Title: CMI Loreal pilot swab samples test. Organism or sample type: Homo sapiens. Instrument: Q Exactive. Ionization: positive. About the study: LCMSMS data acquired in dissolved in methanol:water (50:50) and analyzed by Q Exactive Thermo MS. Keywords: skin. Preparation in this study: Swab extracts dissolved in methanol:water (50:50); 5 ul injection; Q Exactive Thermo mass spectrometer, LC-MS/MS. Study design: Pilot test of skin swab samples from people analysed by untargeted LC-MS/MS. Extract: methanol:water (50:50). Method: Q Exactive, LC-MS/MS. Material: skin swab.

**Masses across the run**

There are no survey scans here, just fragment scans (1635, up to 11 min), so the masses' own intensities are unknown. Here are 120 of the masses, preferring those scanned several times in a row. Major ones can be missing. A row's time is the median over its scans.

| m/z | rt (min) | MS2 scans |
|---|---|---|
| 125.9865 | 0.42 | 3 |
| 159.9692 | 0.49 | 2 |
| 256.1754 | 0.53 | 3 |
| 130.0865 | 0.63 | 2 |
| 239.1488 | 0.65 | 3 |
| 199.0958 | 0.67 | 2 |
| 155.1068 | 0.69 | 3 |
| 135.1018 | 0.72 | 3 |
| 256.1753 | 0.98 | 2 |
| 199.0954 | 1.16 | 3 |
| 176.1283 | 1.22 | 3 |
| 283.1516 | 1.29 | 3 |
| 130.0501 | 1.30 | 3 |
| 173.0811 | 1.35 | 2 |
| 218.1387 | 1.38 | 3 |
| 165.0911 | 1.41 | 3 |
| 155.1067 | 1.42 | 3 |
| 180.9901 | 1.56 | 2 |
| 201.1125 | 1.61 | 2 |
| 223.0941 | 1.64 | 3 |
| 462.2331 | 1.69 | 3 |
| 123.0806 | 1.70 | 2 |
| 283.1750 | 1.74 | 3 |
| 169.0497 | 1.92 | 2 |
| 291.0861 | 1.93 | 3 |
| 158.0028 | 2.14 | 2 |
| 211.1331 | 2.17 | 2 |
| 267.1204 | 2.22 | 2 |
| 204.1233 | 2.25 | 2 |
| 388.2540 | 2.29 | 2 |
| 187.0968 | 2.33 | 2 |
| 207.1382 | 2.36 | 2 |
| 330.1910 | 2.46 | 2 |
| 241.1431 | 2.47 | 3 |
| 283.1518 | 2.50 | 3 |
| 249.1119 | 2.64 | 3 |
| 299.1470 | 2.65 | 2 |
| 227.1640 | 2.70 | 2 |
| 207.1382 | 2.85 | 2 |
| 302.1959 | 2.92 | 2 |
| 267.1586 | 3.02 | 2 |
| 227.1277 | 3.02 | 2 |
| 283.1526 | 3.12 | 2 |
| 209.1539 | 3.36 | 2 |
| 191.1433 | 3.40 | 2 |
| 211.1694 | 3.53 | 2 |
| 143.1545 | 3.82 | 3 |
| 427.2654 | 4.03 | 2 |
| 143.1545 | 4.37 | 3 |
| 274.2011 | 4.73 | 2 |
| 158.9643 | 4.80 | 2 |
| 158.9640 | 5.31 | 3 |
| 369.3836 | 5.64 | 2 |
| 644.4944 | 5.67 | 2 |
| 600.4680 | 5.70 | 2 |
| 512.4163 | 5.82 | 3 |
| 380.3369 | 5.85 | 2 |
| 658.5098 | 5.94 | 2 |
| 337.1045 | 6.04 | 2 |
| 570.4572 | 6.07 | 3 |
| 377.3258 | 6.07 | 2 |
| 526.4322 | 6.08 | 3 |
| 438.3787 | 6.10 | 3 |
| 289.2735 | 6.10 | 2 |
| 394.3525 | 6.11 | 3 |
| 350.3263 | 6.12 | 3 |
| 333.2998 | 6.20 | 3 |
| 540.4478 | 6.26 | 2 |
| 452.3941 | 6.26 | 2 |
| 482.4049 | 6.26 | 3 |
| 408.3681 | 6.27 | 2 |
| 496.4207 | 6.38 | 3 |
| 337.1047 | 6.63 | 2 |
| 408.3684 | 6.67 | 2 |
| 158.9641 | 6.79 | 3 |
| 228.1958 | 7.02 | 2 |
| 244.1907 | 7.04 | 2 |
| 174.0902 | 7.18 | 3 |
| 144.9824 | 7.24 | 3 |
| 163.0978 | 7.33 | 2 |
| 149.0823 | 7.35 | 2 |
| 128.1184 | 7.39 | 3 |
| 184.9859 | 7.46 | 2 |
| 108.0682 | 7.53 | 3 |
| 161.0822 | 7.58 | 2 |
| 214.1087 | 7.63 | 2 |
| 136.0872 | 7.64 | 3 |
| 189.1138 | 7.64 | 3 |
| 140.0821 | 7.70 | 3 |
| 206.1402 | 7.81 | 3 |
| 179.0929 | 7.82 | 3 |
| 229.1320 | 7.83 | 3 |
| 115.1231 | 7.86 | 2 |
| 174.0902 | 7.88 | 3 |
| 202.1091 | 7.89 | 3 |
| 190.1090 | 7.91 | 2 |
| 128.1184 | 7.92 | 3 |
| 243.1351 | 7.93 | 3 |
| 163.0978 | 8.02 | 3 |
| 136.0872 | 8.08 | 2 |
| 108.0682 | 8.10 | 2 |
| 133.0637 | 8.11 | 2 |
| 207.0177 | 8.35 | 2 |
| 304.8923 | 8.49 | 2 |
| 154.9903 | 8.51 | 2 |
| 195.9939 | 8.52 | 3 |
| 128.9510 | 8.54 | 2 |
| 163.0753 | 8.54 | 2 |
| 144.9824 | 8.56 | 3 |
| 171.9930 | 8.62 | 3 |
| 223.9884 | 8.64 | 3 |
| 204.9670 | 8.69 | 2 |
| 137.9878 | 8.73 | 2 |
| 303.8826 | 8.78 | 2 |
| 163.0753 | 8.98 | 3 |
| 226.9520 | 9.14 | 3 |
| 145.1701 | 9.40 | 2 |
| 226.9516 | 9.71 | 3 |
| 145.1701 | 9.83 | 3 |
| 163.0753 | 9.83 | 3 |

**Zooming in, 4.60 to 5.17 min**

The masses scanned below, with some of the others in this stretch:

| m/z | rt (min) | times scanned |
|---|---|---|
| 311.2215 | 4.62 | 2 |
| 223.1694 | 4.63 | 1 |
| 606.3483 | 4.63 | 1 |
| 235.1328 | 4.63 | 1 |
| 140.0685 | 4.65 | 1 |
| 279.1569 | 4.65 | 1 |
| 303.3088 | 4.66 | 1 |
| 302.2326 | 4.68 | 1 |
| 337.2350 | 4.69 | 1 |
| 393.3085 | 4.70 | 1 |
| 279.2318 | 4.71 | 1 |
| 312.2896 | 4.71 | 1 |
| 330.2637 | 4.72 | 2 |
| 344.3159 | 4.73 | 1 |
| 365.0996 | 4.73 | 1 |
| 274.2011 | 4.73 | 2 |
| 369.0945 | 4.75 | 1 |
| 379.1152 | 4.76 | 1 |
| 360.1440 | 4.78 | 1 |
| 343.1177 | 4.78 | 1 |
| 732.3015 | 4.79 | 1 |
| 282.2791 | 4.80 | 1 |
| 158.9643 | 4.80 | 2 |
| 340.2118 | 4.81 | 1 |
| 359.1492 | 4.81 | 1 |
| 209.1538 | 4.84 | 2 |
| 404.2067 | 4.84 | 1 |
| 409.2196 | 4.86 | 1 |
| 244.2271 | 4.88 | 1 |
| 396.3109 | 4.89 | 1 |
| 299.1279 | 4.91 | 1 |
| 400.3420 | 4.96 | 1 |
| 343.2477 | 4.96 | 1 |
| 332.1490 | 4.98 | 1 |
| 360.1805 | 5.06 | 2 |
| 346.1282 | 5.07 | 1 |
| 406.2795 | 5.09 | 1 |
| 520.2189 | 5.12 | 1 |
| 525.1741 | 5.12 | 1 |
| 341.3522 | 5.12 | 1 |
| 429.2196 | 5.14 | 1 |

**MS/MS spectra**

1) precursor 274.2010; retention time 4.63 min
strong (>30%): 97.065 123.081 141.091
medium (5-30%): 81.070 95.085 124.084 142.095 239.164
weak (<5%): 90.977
Ion C14H28NO4+, likely [M+NH4]+ of C14H24O4; structure open.
Assigned peaks: 239.164 C14H23O3+ | 141.091 C8H13O2+ | 123.081 C8H11O+ | 97.065 C6H9O+ | 95.085 C7H11+ | 81.070 C6H9+

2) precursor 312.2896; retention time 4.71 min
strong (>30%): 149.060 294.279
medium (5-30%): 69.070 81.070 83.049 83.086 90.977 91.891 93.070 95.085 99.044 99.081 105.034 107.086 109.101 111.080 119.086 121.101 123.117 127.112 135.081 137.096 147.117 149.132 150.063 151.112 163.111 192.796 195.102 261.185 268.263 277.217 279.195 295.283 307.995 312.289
Best ion formula, uncertain: C19H38NO2+.
Assigned peaks: 312.289 C19H38NO2+ (precursor) | 294.279 C19H36NO+ | 268.263 C17H34NO+ | 163.111 C11H15O+ | 151.112 C10H15O+ | 149.132 C11H17+ | 147.117 C11H15+ | 137.096 C9H13O+ | 135.081 C9H11O+ | 127.112 C8H15O+ | 123.117 C9H15+ | 121.101 C9H13+ | 119.086 C9H11+ | 111.080 C7H11O+ | 109.101 C8H13+ | 107.086 C8H11+ | 99.081 C6H11O+ | 99.044 C5H7O2+ | 95.085 C7H11+ | 93.070 C7H9+ | 83.086 C6H11+ | 83.049 C5H7O+ | 81.070 C6H9+ | 69.070 C5H9+

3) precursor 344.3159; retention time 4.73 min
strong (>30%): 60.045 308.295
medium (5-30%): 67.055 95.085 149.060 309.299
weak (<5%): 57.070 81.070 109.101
Ion C20H42NO3+, likely [M+H]+ of C20H41NO3; structure open.
Assigned peaks: 308.295 C20H38NO+ | 109.101 C8H13+ | 95.085 C7H11+ | 81.070 C6H9+ | 67.055 C5H7+ | 60.045 C2H6NO+ | 57.070 C4H9+

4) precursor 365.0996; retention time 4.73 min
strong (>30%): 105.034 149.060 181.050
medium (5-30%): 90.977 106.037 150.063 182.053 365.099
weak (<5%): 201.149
Ion C19H18NaO6+, likely [M+Na]+ of C19H18O6; structure open. Another ion of the same compound would help confirm this.
Assigned peaks: 365.099 C19H18NaO6+ (precursor) | 181.050 C9H9O4+ | 149.060 C9H9O2+ | 105.034 C7H5O+

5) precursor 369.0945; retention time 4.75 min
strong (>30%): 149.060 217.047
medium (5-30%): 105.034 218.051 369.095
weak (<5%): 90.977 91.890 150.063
Ion C18H18NaO7+, likely [M+Na]+ of C18H18O7; structure open. Another ion of the same compound would help confirm this.
Assigned peaks: 369.095 C18H18NaO7+ (precursor) | 217.047 C10H10NaO4+ | 149.060 C9H9O2+ | 105.034 C7H5O+

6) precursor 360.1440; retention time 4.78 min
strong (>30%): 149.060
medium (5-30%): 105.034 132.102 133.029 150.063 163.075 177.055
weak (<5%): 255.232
Elutes with scan 4, and the two masses fit one molecule, C19H18O6, as [M+Na]+ there and [M+NH4]+ here. That would make the ion C19H22NO6+.
Candidates for C19H18O6 [M+NH4]+, with the chance of each: 2-[2-(2-oxo-2-phenylacetyl)oxyethoxy]ethyl benzoate, O=C(OCCOCCOC(=O)c1ccccc1)C(=O)c1ccccc1: 0.10 | O=Cc1ccc(C(=O)OCCOCCOC(=O)c2ccccc2)cc1 (in silico): 0.04 | none of these: 0.86
Assigned peaks: 177.055 C10H9O3+ | 163.075 C10H11O2+ | 149.060 C9H9O2+ | 133.029 C8H5O2+ | 105.034 C7H5O+

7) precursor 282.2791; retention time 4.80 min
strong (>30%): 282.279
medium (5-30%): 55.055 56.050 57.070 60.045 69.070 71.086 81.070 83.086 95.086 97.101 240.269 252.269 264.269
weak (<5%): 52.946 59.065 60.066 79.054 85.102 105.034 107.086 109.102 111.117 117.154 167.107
Ion formula C18H36NO+; adduct and structure open.
Assigned peaks: 282.279 C18H36NO+ (precursor) | 264.269 C18H34N+ | 252.269 C17H34N+ | 240.269 C16H34N+ | 111.117 C8H15+ | 109.102 C8H13+ | 107.086 C8H11+ | 97.101 C7H13+ | 95.086 C7H11+ | 85.102 C6H13+ | 83.086 C6H11+ | 81.070 C6H9+ | 79.054 C6H7+ | 71.086 C5H11+ | 69.070 C5H9+ | 60.045 C2H6NO+ | 57.070 C4H9+ | 56.050 C3H6N+ | 55.055 C4H7+

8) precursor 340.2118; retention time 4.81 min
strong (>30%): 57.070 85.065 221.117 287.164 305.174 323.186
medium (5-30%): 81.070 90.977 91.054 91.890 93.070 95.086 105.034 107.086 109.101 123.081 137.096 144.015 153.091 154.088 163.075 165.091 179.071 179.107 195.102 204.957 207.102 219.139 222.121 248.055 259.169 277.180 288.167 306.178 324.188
Ion C18H30NO5+, likely [M+NH4]+ of C18H26O5; structure open.
Assigned peaks: 323.186 C18H27O5+ | 305.174 C18H25O4+ | 287.164 C18H23O3+ | 277.180 C17H25O3+ | 259.169 C17H23O2+ | 221.117 C13H17O3+ | 219.139 C14H19O2+ | 207.102 C12H15O3+ | 195.102 C11H15O3+ | 179.107 C11H15O2+ | 179.071 C10H11O3+ | 165.091 C10H13O2+ | 163.075 C10H11O2+ | 153.091 C9H13O2+ | 137.096 C9H13O+ | 123.081 C8H11O+ | 109.101 C8H13+ | 107.086 C8H11+ | 105.034 C7H5O+ | 95.086 C7H11+ | 93.070 C7H9+ | 91.054 C7H7+ | 85.065 C5H9O+ | 81.070 C6H9+ | 57.070 C4H9+

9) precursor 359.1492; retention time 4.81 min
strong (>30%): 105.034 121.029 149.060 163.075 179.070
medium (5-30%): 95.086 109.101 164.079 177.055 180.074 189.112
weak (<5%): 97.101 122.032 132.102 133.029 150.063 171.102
Ion C20H23O6+, likely [M+H]+ of C20H22O6; structure open. Likely class: Benzene and substituted derivatives.
Assigned peaks: 189.112 C9H17O4+ | 179.070 C10H11O3+ | 177.055 C10H9O3+ | 171.102 C9H15O3+ | 163.075 C10H11O2+ | 149.060 C9H9O2+ | 133.029 C8H5O2+ | 121.029 C7H5O2+ | 109.101 C8H13+ | 105.034 C7H5O+ | 97.101 C7H13+ | 95.086 C7H11+

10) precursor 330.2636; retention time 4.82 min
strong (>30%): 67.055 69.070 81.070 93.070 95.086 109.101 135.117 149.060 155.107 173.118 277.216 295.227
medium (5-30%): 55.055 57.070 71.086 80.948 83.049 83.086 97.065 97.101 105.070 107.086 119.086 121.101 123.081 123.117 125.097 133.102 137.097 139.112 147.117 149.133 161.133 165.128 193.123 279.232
Ion C18H36NO4+, likely [M+NH4]+ of C18H32O4; structure open.
Assigned peaks: 295.227 C18H31O3+ | 277.216 C18H29O2+ | 173.118 C9H17O3+ | 165.128 C11H17O+ | 161.133 C12H17+ | 155.107 C9H15O2+ | 149.133 C11H17+ | 149.060 C9H9O2+ | 147.117 C11H15+ | 139.112 C9H15O+ | 137.097 C9H13O+ | 135.117 C10H15+ | 133.102 C10H13+ | 125.097 C8H13O+ | 123.117 C9H15+ | 123.081 C8H11O+ | 121.101 C9H13+ | 119.086 C9H11+ | 109.101 C8H13+ | 107.086 C8H11+ | 105.070 C8H9+ | 97.101 C7H13+ | 97.065 C6H9O+ | 95.086 C7H11+ | 93.070 C7H9+ | 83.086 C6H11+ | 83.049 C5H7O+ | 81.070 C6H9+ | 71.086 C5H11+ | 69.070 C5H9+ | 67.055 C5H7+ | 57.070 C4H9+ | 55.055 C4H7+

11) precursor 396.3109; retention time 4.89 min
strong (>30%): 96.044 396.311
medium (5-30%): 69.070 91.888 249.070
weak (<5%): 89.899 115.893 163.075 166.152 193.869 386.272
Best ion formula, uncertain: C23H42NO4+.
Assigned peaks: 396.311 C23H42NO4+ (precursor) | 163.075 C10H11O2+ | 96.044 C5H6NO+ | 69.070 C5H9+

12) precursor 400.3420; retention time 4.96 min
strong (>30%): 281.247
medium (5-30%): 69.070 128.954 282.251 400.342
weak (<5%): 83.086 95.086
Ion formula C23H46NO4+; adduct and structure open.
Candidates for C23H46NO4 [M]+, with the chance of each: 2-[(3S)-3-acetyloxyhexadecanoyl]oxyethyl-trimethylazanium, CCCCCCCCCCCCCC(CC(=O)OCC[N+](C)(C)C)OC(C)=O: 0.18 | none of these: 0.82
Assigned peaks: 400.342 C23H46NO4+ (precursor) | 281.247 C18H33O2+ | 95.086 C7H11+ | 83.086 C6H11+ | 69.070 C5H9+

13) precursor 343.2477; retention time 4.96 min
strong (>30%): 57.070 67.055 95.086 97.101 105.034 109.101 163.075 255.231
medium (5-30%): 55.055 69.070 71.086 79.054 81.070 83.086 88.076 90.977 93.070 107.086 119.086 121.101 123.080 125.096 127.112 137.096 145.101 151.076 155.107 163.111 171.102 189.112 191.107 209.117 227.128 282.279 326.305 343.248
Best ion formula, uncertain: C19H35O5+.
Assigned peaks: 343.248 C19H35O5+ (precursor) | 255.231 C16H31O2+ | 227.128 C12H19O4+ | 189.112 C9H17O4+ | 171.102 C9H15O3+ | 163.111 C11H15O+ | 163.075 C10H11O2+ | 155.107 C9H15O2+ | 151.076 C9H11O2+ | 145.101 C11H13+ | 137.096 C9H13O+ | 127.112 C8H15O+ | 125.096 C8H13O+ | 123.080 C8H11O+ | 121.101 C9H13+ | 119.086 C9H11+ | 109.101 C8H13+ | 107.086 C8H11+ | 105.034 C7H5O+ | 97.101 C7H13+ | 95.086 C7H11+ | 93.070 C7H9+ | 83.086 C6H11+ | 81.070 C6H9+ | 79.054 C6H7+ | 71.086 C5H11+ | 69.070 C5H9+ | 67.055 C5H7+ | 57.070 C4H9+ | 55.055 C4H7+

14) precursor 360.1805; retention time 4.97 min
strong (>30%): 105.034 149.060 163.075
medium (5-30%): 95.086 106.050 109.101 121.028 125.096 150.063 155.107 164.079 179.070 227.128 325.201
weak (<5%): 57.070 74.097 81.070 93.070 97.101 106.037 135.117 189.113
Ion formula C20H26NO5+; adduct and structure open.
Candidates for C20H22O5 [M+NH4]+, with the chance of each: Di(propylene glycol) dibenzoate, CC(COCC(C)OC(=O)c1ccccc1)OC(=O)c1ccccc1: 0.11 | none of these: 0.89
Assigned peaks: 227.128 C12H19O4+ | 189.113 C9H17O4+ | 179.070 C10H11O3+ | 163.075 C10H11O2+ | 155.107 C9H15O2+ | 149.060 C9H9O2+ | 135.117 C10H15+ | 125.096 C8H13O+ | 121.028 C7H5O2+ | 109.101 C8H13+ | 105.034 C7H5O+ | 97.101 C7H13+ | 95.086 C7H11+ | 93.070 C7H9+ | 81.070 C6H9+ | 57.070 C4H9+

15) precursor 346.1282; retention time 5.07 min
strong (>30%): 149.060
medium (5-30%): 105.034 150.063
Ion formula C18H20NO6+; adduct and structure open. Likely class: Benzene and substituted derivatives.
Assigned peaks: 149.060 C9H9O2+ | 105.034 C7H5O+

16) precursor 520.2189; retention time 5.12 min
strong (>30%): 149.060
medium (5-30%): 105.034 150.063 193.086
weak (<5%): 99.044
Ion C26H34NO10+, likely [M+NH4]+ of C26H30O10; structure open. Likely class: Benzene and substituted derivatives.
Candidates for C26H30O10 [M+NH4]+, with the chance of each: O=C(CCC(=O)OCCOCCOC(=O)c1ccccc1)OCCOCCOC(=O)c1ccccc1 (in silico): 0.23 | none of these: 0.77
Assigned peaks: 193.086 C11H13O3+ | 149.060 C9H9O2+ | 105.034 C7H5O+ | 99.044 C5H7O2+

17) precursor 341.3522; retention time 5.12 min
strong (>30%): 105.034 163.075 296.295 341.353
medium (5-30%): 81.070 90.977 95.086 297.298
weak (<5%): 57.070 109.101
Ion C21H45N2O+, likely [M+H]+ of C21H44N2O; structure open.

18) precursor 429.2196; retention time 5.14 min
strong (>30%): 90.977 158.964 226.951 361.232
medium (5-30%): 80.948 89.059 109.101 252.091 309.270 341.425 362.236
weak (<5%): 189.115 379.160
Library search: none. Formula: undetermined. Fragments with one fitting formula: 109.101 C8H13+, 89.059 C4H9O2+.

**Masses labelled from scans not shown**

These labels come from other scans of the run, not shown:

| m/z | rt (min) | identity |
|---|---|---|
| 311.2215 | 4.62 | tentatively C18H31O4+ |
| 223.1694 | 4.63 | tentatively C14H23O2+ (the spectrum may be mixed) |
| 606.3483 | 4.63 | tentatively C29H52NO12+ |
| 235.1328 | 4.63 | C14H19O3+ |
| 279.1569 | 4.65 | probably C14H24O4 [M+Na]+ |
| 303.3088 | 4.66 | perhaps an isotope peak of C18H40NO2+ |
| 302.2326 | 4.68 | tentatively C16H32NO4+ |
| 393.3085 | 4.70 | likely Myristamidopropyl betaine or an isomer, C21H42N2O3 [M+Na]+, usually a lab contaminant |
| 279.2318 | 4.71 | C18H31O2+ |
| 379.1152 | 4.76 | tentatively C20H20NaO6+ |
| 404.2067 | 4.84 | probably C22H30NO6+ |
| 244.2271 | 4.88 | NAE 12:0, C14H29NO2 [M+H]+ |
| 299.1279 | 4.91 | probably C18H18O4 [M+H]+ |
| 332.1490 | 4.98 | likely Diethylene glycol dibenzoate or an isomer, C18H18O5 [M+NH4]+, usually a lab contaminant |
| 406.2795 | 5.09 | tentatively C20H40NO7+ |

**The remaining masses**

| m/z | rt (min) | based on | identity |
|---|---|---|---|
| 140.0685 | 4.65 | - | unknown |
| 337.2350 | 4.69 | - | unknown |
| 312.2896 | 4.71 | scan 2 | tentatively C19H38NO2+ |
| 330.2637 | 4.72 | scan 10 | probably C18H32O4 [M+NH4]+ |
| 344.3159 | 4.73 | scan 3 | probably C20H41NO3 [M+H]+ |
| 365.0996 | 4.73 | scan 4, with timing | probably [M+Na]+ of the molecule that gives 360.1440 (C19H18O6) |
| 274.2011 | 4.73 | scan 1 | probably C14H24O4 [M+NH4]+ |
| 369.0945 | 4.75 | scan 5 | probably C18H18O7 [M+Na]+ |
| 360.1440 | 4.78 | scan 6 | probably C19H18O6 [M+NH4]+ |
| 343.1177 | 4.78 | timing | probably [M+H]+ of the molecule that gives 360.1440 (C19H18O6) |
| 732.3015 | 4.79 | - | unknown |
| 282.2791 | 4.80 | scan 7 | C18H36NO+ |
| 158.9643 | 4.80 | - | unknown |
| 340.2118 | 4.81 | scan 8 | probably C18H26O5 [M+NH4]+ |
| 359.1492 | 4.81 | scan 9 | probably C20H22O6 [M+H]+ |
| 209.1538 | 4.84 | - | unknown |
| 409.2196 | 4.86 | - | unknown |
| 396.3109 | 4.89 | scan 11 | tentatively C23H42NO4+ |
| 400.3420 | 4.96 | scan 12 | C23H46NO4+ |
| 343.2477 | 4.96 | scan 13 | tentatively C19H35O5+ |
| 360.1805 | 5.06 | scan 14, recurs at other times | C20H26NO5+ (perhaps background, or a peak's tail) |
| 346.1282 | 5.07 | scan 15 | C18H20NO6+ |
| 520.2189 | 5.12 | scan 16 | probably C26H30O10 [M+NH4]+ |
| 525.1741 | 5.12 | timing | probably [M+Na]+ of the molecule that gives 520.2189 (C26H30O10) |
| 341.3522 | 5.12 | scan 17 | probably C21H44N2O [M+H]+ |
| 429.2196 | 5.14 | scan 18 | unknown |

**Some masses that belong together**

- At 4.78 min, 3 masses probably come from one molecule, C19H18O6: 360.1440 [M+NH4]+, 343.1177 [M+H]+ and 365.0996 [M+Na]+.
- At 5.12 min, 2 masses probably come from one molecule, C26H30O10: 520.2189 [M+NH4]+ and 525.1741 [M+Na]+.